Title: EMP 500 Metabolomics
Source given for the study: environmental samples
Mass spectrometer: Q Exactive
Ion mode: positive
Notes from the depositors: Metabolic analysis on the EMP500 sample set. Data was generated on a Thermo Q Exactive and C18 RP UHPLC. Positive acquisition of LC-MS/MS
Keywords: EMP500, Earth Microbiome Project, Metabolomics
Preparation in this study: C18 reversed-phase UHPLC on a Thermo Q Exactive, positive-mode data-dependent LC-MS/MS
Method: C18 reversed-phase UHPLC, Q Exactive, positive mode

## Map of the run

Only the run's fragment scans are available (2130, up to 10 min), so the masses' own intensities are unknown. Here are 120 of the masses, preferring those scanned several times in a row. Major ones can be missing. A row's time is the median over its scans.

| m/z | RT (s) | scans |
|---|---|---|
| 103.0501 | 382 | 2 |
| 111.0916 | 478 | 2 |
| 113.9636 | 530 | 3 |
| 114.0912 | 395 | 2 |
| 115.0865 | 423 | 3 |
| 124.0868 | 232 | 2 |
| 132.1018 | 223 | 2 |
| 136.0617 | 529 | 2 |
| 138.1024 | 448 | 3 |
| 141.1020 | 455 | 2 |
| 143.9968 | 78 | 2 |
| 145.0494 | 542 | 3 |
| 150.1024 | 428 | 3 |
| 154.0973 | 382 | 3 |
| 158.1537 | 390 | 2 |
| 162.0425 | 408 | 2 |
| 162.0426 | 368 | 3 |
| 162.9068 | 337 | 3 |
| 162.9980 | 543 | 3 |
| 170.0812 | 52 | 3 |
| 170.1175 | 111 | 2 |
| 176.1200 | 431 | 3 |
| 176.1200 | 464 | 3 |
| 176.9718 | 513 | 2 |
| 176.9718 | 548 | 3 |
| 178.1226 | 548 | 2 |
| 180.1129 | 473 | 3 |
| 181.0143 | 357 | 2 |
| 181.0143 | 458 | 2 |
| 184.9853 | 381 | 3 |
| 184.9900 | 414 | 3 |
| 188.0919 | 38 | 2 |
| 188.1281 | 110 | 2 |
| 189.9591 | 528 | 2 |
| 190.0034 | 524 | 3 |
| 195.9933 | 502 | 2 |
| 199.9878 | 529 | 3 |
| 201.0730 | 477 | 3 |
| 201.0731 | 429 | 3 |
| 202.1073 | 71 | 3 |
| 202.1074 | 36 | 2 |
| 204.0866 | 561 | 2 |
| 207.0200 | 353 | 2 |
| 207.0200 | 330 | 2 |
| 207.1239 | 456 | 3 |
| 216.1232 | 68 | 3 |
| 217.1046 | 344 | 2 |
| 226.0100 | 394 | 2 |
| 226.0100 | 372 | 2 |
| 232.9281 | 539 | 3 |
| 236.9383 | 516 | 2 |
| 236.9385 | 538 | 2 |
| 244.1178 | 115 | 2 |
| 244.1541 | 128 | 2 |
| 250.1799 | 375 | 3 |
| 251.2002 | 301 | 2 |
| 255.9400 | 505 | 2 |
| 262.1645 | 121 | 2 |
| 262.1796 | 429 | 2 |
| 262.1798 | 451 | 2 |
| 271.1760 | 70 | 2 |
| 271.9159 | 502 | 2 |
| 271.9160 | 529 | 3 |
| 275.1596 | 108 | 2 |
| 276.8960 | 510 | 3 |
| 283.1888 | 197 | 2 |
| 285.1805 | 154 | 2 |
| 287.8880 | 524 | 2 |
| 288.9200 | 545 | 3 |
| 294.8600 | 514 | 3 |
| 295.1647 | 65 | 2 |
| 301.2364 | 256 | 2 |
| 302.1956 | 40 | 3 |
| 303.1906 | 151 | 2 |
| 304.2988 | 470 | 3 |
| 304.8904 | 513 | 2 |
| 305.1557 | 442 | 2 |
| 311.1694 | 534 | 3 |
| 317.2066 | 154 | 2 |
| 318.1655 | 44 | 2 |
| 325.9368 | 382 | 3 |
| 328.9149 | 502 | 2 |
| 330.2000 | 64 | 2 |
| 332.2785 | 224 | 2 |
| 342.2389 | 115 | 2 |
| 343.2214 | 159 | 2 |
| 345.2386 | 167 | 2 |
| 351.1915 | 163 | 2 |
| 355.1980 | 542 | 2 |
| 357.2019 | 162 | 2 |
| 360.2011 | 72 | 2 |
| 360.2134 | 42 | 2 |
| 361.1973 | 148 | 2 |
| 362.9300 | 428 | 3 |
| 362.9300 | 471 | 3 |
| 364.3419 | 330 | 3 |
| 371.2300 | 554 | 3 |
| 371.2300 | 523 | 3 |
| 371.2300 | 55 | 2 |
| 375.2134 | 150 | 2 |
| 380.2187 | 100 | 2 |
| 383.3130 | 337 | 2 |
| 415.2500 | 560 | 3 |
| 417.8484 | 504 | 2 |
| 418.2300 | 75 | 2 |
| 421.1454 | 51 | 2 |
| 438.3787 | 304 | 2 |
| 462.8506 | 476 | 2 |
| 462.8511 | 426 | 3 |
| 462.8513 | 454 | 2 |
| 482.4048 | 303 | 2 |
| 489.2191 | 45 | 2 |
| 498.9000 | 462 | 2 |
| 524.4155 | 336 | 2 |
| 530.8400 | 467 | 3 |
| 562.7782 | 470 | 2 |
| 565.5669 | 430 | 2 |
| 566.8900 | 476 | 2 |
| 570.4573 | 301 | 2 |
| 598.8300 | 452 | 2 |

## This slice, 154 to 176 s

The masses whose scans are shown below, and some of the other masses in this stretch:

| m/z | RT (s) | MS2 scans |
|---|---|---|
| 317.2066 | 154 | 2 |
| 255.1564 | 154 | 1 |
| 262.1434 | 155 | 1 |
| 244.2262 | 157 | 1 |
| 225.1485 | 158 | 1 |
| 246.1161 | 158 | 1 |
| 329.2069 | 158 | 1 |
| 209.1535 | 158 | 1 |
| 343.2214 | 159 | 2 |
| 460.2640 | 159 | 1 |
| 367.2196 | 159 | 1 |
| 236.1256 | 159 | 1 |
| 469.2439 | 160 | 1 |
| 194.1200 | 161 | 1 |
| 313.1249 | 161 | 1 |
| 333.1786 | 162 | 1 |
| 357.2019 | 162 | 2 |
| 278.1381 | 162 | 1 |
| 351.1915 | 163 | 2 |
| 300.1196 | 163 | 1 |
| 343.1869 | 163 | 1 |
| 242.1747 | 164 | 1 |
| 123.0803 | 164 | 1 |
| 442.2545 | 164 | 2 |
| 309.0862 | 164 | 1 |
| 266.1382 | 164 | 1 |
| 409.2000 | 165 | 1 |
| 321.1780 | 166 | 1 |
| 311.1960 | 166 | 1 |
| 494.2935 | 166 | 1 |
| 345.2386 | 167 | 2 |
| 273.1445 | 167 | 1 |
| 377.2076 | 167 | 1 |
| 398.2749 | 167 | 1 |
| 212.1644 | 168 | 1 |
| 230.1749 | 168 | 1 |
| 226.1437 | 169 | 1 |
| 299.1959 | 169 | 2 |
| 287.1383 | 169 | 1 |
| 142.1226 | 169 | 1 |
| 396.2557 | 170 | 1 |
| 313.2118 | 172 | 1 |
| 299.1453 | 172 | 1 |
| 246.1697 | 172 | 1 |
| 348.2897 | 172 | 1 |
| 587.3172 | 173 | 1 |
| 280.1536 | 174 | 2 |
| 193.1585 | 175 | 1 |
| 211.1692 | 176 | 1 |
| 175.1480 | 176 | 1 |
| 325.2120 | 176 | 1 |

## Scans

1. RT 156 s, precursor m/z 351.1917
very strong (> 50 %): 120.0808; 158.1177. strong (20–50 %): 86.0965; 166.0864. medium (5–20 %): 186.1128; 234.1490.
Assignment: C18H27N2O5+; most likely C18H26N2O5 as [M+H]+. No structure assigned. Confidence 0.99.
Assigned peaks: 86.0965: C5H12N+; 120.0808: C8H10N+; 158.1177: C8H16NO2+; 166.0864: C9H12NO2+; 186.1128: C9H16NO3+; 234.1490: C14H20NO2+
Candidates for C18H26N2O5 [M+H]+, with the chance of each: CCC(C)C(NC(=O)C(C)O)C(=O)NC(Cc1ccccc1)C(=O)O (in silico) 0.15; CC(C)CC(NC(=O)C(C)O)C(=O)NC(Cc1ccccc1)C(=O)O (in silico) 0.03; something else 0.82

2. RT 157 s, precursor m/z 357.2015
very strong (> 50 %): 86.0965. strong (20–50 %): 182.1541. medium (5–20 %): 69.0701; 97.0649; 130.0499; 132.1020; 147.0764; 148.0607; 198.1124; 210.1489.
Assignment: C17H29N2O6+; most likely C17H28N2O6 as [M+H]+. No structure assigned. Confidence 0.99. Class: Carboxylic acids and derivatives.
Assigned peaks: 69.0701: C5H9+; 86.0965: C5H12N+; 97.0649: C6H9O+; 130.0499: C5H8NO3+; 132.1020: C6H14NO2+; 147.0764: C5H11N2O3+; 148.0607: C5H10NO4+; 182.1541: C11H20NO+; 198.1124: C10H16NO3+; 210.1489: C12H20NO2+

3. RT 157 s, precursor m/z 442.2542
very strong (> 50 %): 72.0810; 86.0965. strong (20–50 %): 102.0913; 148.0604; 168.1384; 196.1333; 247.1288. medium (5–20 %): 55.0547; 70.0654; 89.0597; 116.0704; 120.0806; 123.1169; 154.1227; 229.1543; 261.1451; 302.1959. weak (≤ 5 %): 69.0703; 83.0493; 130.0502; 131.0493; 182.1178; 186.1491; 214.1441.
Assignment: C21H36N3O7+; most likely C21H35N3O7 as [M+H]+. No structure assigned. Confidence 0.96.
Assigned peaks: 55.0547: C4H7+; 69.0703: C5H9+; 70.0654: C4H8N+; 72.0810: C4H10N+; 83.0493: C5H7O+; 86.0965: C5H12N+; 89.0597: C4H9O2+; 102.0913: C5H12NO+; 116.0704: C5H10NO2+; 120.0806: C8H10N+; 123.1169: C9H15+; 130.0502: C5H8NO3+; 131.0493: C9H7O+; 148.0604: C5H10NO4+; 154.1227: C9H16NO+; 168.1384: C10H18NO+; 182.1178: C10H16NO2+; 186.1491: C10H20NO2+; 196.1333: C11H18NO2+; 214.1441: C11H20NO3+; 229.1543: C11H21N2O3+; 247.1288: C10H19N2O5+; 261.1451: C11H21N2O5+; 302.1959: C15H28NO5+

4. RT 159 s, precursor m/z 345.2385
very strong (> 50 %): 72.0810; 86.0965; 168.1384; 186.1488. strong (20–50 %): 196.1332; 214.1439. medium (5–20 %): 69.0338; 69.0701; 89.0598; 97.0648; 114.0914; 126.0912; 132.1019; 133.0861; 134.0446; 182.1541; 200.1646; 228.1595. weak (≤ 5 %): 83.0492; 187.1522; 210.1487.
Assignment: C17H33N2O5+; most likely C17H32N2O5 as [M+H]+. No structure assigned. Confidence 0.90. Class: Carboxylic acids and derivatives.
Assigned peaks: 69.0338: C4H5O+; 69.0701: C5H9+; 72.0810: C4H10N+; 83.0492: C5H7O+; 86.0965: C5H12N+; 97.0648: C6H9O+; 114.0914: C6H12NO+; 126.0912: C7H12NO+; 132.1019: C6H14NO2+; 134.0446: C4H8NO4+; 168.1384: C10H18NO+; 182.1541: C11H20NO+; 186.1488: C10H20NO2+; 196.1332: C11H18NO2+; 200.1646: C11H22NO2+; 210.1487: C12H20NO2+; 214.1439: C11H20NO3+; 228.1595: C12H22NO3+

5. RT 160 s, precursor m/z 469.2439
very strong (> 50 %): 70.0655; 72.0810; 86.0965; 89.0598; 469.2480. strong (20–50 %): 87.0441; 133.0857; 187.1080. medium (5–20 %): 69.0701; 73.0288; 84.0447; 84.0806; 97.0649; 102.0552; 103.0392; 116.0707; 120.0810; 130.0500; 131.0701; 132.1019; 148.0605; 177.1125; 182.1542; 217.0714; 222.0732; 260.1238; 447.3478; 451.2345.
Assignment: Formula candidates: C25H33N4O5+, score 0.40. Mass differences fit H2O to 451.2345. Small ions: 130.0500 C5H8NO3+, 120.0810 C8H10N+, 116.0707 C5H10NO2+, 103.0392 C4H7O3+, 102.0552 C4H8NO2+, 97.0649 C6H9O+, 89.0598 C4H9O2+, 87.0441 C4H7O2+, 86.0965 C5H12N+, 84.0806 C5H10N+, 84.0447 C4H6NO+, 73.0288 C3H5O2+, 72.0810 C4H10N+, 70.0655 C4H8N+, 69.0701 C5H9+.

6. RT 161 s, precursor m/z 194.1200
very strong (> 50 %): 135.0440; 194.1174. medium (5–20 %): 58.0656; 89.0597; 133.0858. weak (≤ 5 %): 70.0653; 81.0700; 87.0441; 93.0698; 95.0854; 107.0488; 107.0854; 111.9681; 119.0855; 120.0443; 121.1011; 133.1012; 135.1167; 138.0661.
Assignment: C11H16NO2+; most likely C11H15NO2 as [M+H]+. No structure assigned. Confidence 0.80.
Assigned peaks: 58.0656: C3H8N+; 70.0653: C4H8N+; 81.0700: C6H9+; 87.0441: C4H7O2+; 93.0698: C7H9+; 95.0854: C7H11+; 107.0488: C7H7O+; 107.0854: C8H11+; 119.0855: C9H11+; 120.0443: C7H6NO+; 121.1011: C9H13+; 133.1012: C10H13+; 135.0440: C8H7O2+; 135.1167: C10H15+; 194.1174: C11H16NO2+ (precursor)
Candidates for C11H15NO2 [M+H]+, with the chance of each: Butyl 4-aminobenzoate, CCCCOC(=O)c1ccc(N)cc1 0.20; pentyl pyridine-4-carboxylate, CCCCCOC(=O)c1ccncc1 0.04; something else 0.76

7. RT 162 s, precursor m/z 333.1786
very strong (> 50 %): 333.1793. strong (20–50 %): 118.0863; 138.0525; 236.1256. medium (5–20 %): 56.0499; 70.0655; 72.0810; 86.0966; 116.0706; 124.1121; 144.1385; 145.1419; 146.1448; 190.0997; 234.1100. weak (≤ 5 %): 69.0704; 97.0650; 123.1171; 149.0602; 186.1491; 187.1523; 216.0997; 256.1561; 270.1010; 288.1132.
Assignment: C16H26N2NaO4+; most likely C16H26N2O4 as [M+Na]+. No structure assigned. Confidence 0.96.
Assigned peaks: 56.0499: C3H6N+; 69.0704: C5H9+; 70.0655: C4H8N+; 72.0810: C4H10N+; 86.0966: C5H12N+; 97.0650: C6H9O+; 116.0706: C5H10NO2+; 118.0863: C5H12NO2+; 123.1171: C9H15+; 124.1121: C8H14N+; 138.0525: C5H9NNaO2+; 144.1385: C8H18NO+; 149.0602: C9H9O2+; 186.1491: C10H20NO2+; 190.0997: C12H14O2+•; 216.0997: C11H15NNaO2+; 234.1100: C11H17NNaO3+; 236.1256: C11H19NNaO3+; 333.1793: C16H26N2NaO4+ (precursor)

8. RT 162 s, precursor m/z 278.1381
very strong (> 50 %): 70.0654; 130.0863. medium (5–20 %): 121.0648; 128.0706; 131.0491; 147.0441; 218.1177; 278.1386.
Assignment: C15H20NO4+; most likely C15H19NO4 as [M+H]+. No structure assigned. Confidence 0.99. Class: Carboxylic acids and derivatives.
Assigned peaks: 70.0654: C4H8N+; 121.0648: C8H9O+; 128.0706: C6H10NO2+; 130.0863: C6H12NO2+; 131.0491: C9H7O+; 147.0441: C9H7O2+; 218.1177: C13H16NO2+; 278.1386: C15H20NO4+ (precursor)
Candidates for C15H19NO4 [M+H]+, with the chance of each: COC(=O)C1CCCN1C(=O)C(O)Cc1ccccc1 (in silico) 0.21; something else 0.79

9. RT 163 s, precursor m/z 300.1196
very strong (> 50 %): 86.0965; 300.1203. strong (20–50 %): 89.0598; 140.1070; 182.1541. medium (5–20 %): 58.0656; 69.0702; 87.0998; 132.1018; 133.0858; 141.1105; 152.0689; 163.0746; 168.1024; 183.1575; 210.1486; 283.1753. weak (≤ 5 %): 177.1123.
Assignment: Comes out with scan 8, and the two masses fit one molecule, C15H19NO4, as [M+H]+ there and [M+Na]+ here. That would make the ion C15H19NNaO4+.
Assigned peaks: 58.0656: C3H8N+; 69.0702: C5H9+; 86.0965: C5H12N+; 132.1018: C6H14NO2+; 140.1070: C8H14NO+; 152.0689: C6H11NNaO2+; 163.0746: C10H11O2+; 168.1024: C9H14NO2+; 300.1203: C15H19NNaO4+ (precursor)

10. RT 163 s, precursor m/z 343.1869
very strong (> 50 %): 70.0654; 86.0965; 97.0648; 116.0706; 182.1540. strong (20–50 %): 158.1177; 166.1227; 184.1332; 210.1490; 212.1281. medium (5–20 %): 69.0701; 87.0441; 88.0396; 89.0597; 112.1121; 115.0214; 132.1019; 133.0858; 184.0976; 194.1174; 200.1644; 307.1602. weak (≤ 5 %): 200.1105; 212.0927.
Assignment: Formula candidates: C16H27N2O6+, score 0.30. Small ions: 158.1177 C8H16NO2+, 116.0706 C5H10NO2+, 112.1121 C7H14N+, 89.0597 C4H9O2+, 88.0396 C3H6NO2+, 87.0441 C4H7O2+, 86.0965 C5H12N+, 70.0654 C4H8N+, 69.0701 C5H9+.

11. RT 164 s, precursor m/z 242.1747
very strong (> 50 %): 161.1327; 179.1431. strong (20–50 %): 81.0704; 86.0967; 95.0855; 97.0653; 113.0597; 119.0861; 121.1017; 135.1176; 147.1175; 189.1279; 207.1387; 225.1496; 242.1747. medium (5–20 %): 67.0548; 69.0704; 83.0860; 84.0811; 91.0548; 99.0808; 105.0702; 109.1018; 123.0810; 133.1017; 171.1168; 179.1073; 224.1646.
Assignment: Ion formula C13H24NO3+; adduct and structure open. Confidence 0.99.
Assigned peaks: 67.0548: C5H7+; 69.0704: C5H9+; 81.0704: C6H9+; 83.0860: C6H11+; 84.0811: C5H10N+; 86.0967: C5H12N+; 91.0548: C7H7+; 95.0855: C7H11+; 97.0653: C6H9O+; 99.0808: C6H11O+; 105.0702: C8H9+; 109.1018: C8H13+; 113.0597: C6H9O2+; 119.0861: C9H11+; 121.1017: C9H13+; 123.0810: C8H11O+; 133.1017: C10H13+; 135.1176: C10H15+; 147.1175: C11H15+; 161.1327: C12H17+; 171.1168: C13H15+; 179.1073: C11H15O2+; 179.1431: C12H19O+; 189.1279: C13H17O+; 207.1387: C13H19O2+; 224.1646: C13H22NO2+; 225.1496: C13H21O3+; 242.1747: C13H24NO3+ (precursor)

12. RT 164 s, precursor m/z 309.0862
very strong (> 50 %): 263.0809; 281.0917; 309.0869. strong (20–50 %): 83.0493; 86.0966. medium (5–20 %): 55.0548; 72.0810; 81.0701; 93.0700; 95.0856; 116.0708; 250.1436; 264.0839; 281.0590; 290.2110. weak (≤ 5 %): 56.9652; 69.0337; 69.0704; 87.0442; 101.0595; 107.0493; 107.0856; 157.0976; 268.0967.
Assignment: Tentatively Flazin, O=C(O)c1cc2c([nH]c3ccccc32)c(-c2ccc(CO)o2)n1 (C17H12N2O4, [M+H]+). This scan alone may not settle the call. Confidence 0.65.
Assigned peaks: 69.0337: C4H5O+; 83.0493: C5H7O+; 107.0493: C7H7O+; 263.0809: C16H11N2O2+; 281.0917: C16H13N2O3+; 309.0869: C17H13N2O4+ (precursor)
Candidates for C17H12N2O4 [M+H]+, with the chance of each: Flazin, O=C(O)c1cc2c([nH]c3ccccc32)c(-c2ccc(CO)o2)n1 0.65; something else 0.35

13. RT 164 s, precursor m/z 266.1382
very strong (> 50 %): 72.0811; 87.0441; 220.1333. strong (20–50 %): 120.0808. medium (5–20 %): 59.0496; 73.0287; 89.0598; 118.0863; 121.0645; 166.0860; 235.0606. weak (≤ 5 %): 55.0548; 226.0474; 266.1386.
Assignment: Ion formula C14H20NO4+; adduct and structure open. Confidence 0.99. Class: Carboxylic acids and derivatives.
Assigned peaks: 55.0548: C4H7+; 59.0496: C3H7O+; 72.0811: C4H10N+; 73.0287: C3H5O2+; 87.0441: C4H7O2+; 118.0863: C5H12NO2+; 120.0808: C8H10N+; 121.0645: C8H9O+; 166.0860: C9H12NO2+; 220.1333: C13H18NO2+; 266.1386: C14H20NO4+ (precursor)

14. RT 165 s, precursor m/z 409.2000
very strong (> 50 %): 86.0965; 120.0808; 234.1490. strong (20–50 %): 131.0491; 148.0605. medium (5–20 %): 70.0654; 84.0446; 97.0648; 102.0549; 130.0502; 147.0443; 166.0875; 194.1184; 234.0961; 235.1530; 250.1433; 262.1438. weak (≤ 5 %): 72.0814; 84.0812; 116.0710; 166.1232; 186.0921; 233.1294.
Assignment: Formula candidates: C17H33N2O7S+, score 0.41. Small ions: 130.0502 C5H8NO3+, 120.0808 C8H10N+, 102.0549 C4H8NO2+, 86.0965 C5H12N+, 84.0446 C4H6NO+, 70.0654 C4H8N+.

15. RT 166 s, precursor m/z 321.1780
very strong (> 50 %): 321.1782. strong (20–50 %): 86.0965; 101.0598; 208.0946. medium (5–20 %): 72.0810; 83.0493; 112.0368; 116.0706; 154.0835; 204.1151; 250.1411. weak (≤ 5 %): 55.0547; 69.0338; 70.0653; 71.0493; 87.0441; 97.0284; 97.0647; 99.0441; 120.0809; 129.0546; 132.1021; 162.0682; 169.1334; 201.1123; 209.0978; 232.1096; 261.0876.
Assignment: Tentative composition C15H26N2NaO4+. Confidence 0.79. Class: Carboxylic acids and derivatives.
Assigned peaks: 55.0547: C4H7+; 69.0338: C4H5O+; 70.0653: C4H8N+; 71.0493: C4H7O+; 72.0810: C4H10N+; 83.0493: C5H7O+; 86.0965: C5H12N+; 87.0441: C4H7O2+; 97.0284: C5H5O2+; 97.0647: C6H9O+; 99.0441: C5H7O2+; 101.0598: C5H9O2+; 112.0368: C3H7NNaO2+; 116.0706: C5H10NO2+; 120.0809: C8H10N+; 129.0546: C6H9O3+; 132.1021: C6H14NO2+; 154.0835: C6H13NNaO2+; 169.1334: C9H17N2O+; 201.1123: C10H17O4+; 204.1151: C13H16O2+•; 208.0946: C9H15NNaO3+; 250.1411: C12H21NNaO3+; 321.1782: C15H26N2NaO4+ (precursor)

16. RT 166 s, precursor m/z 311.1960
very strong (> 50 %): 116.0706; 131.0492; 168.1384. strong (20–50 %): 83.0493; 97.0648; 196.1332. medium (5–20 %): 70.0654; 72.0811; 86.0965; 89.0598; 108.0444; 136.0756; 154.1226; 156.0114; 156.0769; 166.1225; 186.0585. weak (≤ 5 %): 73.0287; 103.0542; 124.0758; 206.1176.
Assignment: Comes out with scan 7, and together they fit one molecule, C16H26N2O4, as [M+Na]+ there and [M+H]+ here. So this ion is probably C16H27N2O4+.
Assigned peaks: 70.0654: C4H8N+; 72.0811: C4H10N+; 73.0287: C3H5O2+; 83.0493: C5H7O+; 86.0965: C5H12N+; 97.0648: C6H9O+; 103.0542: C8H7+; 108.0444: C6H6NO+; 116.0706: C5H10NO2+; 124.0758: C7H10NO+; 131.0492: C9H7O+; 136.0756: C8H10NO+; 154.1226: C9H16NO+; 166.1225: C10H16NO+; 168.1384: C10H18NO+; 196.1332: C11H18NO2+; 206.1176: C12H16NO2+

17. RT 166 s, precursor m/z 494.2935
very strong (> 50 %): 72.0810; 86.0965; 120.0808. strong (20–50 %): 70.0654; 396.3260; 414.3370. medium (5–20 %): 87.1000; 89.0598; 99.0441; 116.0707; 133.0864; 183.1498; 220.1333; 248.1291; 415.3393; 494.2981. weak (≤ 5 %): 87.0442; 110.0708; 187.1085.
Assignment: Tentative composition C27H44NO5S+. This scan alone may not settle the call. Confidence 0.73.
Assigned peaks: 70.0654: C4H8N+; 72.0810: C4H10N+; 86.0965: C5H12N+; 87.0442: C4H7O2+; 99.0441: C5H7O2+; 116.0707: C5H10NO2+; 120.0808: C8H10N+; 220.1333: C13H18NO2+; 248.1291: C14H18NO3+; 396.3260: C27H42NO+; 414.3370: C27H44NO2+; 494.2981: C27H44NO5S+ (precursor)

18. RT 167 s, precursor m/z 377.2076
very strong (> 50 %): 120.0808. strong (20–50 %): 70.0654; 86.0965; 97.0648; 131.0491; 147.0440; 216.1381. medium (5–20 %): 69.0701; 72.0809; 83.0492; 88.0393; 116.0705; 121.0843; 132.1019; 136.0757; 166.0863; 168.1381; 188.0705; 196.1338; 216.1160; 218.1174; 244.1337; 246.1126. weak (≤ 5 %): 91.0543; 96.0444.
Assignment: Formula candidates: C20H29N2O5+, score 0.34. Small ions: 120.0808 C8H10N+, 116.0705 C5H10NO2+, 88.0393 C3H6NO2+, 86.0965 C5H12N+, 83.0492 C5H7O+, 72.0809 C4H10N+, 70.0654 C4H8N+, 69.0701 C5H9+.

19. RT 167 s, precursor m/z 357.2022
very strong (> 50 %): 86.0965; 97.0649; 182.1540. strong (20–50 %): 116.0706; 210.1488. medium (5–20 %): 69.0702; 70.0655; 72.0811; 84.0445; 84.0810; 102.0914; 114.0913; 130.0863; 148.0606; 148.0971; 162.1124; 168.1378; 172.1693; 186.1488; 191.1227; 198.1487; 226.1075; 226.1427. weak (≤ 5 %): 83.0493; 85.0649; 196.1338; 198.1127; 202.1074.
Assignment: C17H29N2O6+; most likely C17H28N2O6 as [M+H]+. No structure assigned. Confidence 0.96. Class: Carboxylic acids and derivatives.
Assigned peaks: 69.0702: C5H9+; 70.0655: C4H8N+; 72.0811: C4H10N+; 83.0493: C5H7O+; 84.0445: C4H6NO+; 84.0810: C5H10N+; 85.0649: C5H9O+; 86.0965: C5H12N+; 97.0649: C6H9O+; 102.0914: C5H12NO+; 114.0913: C6H12NO+; 116.0706: C5H10NO2+; 130.0863: C6H12NO2+; 148.0606: C5H10NO4+; 148.0971: C6H14NO3+; 162.1124: C7H16NO3+; 168.1378: C10H18NO+; 172.1693: C10H22NO+; 182.1540: C11H20NO+; 186.1488: C10H20NO2+; 196.1338: C11H18NO2+; 198.1127: C10H16NO3+; 198.1487: C11H20NO2+; 202.1074: C9H16NO4+; 210.1488: C12H20NO2+; 226.1075: C11H16NO4+; 226.1427: C12H20NO3+

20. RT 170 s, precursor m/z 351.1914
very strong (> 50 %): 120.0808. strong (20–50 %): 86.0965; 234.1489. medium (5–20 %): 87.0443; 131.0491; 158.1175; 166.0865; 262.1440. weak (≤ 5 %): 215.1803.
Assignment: C18H27N2O5+; most likely C18H26N2O5 as [M+H]+. No structure assigned. Confidence 0.83. Class: Carboxylic acids and derivatives.
Assigned peaks: 86.0965: C5H12N+; 87.0443: C4H7O2+; 120.0808: C8H10N+; 131.0491: C9H7O+; 158.1175: C8H16NO2+; 166.0865: C9H12NO2+; 215.1803: C16H23+; 234.1489: C14H20NO2+; 262.1440: C15H20NO3+
Candidates for C18H26N2O5 [M+H]+, with the chance of each: CC(C)CC(NC(=O)C(C)O)C(=O)NC(Cc1ccccc1)C(=O)O (in silico) 0.08; CCOC(=O)NC(CC(C)C)C(=O)NC(Cc1ccccc1)C(=O)O 0.03; something else 0.89

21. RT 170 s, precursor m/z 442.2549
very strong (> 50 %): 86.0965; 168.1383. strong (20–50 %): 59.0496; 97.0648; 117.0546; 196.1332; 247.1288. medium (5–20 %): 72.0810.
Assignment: Formula candidates: C21H36N3O7+, score 0.35. Small ions: 117.0546 C5H9O3+, 86.0965 C5H12N+, 72.0810 C4H10N+, 59.0496 C3H7O+.

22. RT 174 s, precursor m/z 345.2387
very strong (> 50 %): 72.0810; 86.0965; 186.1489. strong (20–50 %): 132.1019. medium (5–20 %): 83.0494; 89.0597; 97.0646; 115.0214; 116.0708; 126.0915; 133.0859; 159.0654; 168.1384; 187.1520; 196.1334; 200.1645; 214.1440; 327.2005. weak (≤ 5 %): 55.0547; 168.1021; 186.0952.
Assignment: C17H33N2O5+; most likely C17H32N2O5 as [M+H]+. No structure assigned. Confidence 0.90. Class: Carboxylic acids and derivatives.
Assigned peaks: 55.0547: C4H7+; 72.0810: C4H10N+; 83.0494: C5H7O+; 86.0965: C5H12N+; 97.0646: C6H9O+; 116.0708: C5H10NO2+; 126.0915: C7H12NO+; 132.1019: C6H14NO2+; 159.0654: C7H11O4+; 168.1021: C9H14NO2+; 168.1384: C10H18NO+; 186.1489: C10H20NO2+; 196.1334: C11H18NO2+; 200.1645: C11H22NO2+; 214.1440: C11H20NO3+

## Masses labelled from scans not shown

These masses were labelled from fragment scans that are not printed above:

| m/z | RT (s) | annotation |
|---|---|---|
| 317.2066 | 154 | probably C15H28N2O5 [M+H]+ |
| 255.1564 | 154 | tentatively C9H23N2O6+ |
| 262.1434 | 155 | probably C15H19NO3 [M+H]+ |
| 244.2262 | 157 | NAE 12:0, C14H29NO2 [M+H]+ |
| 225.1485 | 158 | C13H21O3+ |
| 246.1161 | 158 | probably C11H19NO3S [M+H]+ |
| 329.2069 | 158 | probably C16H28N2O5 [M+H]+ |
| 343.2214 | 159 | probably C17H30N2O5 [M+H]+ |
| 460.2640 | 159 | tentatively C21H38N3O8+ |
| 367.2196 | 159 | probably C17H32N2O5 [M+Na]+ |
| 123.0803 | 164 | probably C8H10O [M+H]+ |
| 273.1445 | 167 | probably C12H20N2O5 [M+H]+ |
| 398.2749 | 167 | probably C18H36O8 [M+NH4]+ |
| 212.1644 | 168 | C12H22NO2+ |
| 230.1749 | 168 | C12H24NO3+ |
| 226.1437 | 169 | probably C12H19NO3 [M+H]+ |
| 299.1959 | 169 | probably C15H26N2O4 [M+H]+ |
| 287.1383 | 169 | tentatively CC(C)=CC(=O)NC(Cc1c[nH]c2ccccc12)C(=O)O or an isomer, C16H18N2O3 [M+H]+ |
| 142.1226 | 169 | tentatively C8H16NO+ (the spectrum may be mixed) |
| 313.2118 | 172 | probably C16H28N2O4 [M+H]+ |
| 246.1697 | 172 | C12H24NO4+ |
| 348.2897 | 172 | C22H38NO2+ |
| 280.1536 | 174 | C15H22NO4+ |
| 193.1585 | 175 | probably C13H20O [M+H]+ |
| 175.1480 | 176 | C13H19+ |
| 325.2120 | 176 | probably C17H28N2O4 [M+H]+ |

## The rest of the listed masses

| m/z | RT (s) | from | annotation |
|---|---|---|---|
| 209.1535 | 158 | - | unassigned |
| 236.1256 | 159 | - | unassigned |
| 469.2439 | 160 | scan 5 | unassigned |
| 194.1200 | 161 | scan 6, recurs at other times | probably C11H15NO2 [M+H]+ (perhaps background, or a peak's tail) |
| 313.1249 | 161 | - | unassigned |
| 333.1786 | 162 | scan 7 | probably C16H26N2O4 [M+Na]+ |
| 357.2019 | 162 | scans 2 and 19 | probably C17H28N2O6 [M+H]+ |
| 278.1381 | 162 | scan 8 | probably C15H19NO4 [M+H]+ |
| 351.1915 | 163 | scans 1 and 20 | probably C18H26N2O5 [M+H]+ |
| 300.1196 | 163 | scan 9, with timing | probably [M+Na]+ of the molecule that gives 278.1381 (C15H19NO4) |
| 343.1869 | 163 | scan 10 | unassigned |
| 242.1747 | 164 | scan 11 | C13H24NO3+ |
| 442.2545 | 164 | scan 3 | probably C21H35N3O7 [M+H]+ |
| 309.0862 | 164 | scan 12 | tentatively Flazin, C17H12N2O4 [M+H]+ |
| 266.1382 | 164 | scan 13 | C14H20NO4+ |
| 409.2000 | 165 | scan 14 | unassigned |
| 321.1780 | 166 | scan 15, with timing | probably [M+Na]+ of the molecule that gives 299.1959 (C15H26N2O4) |
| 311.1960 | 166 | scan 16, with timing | probably [M+H]+ of the molecule that gives 333.1786 (C16H26N2O4) |
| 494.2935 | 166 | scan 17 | tentatively C27H44NO5S+ |
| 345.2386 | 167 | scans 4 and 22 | probably C17H32N2O5 [M+H]+ |
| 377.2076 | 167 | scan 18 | unassigned |
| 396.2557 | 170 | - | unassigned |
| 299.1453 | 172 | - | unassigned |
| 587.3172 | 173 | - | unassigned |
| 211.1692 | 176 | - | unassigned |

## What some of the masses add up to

- At 162 s, 2 masses probably come from one molecule, C16H26N2O4: 333.1786 [M+Na]+ and 311.1960 [M+H]+.
- At 162 s, 2 masses probably come from one molecule, C15H19NO4: 278.1381 [M+H]+ and 300.1196 [M+Na]+.
- At 169 s, 2 masses probably come from one molecule, C15H26N2O4: 299.1959 [M+H]+ and 321.1780 [M+Na]+.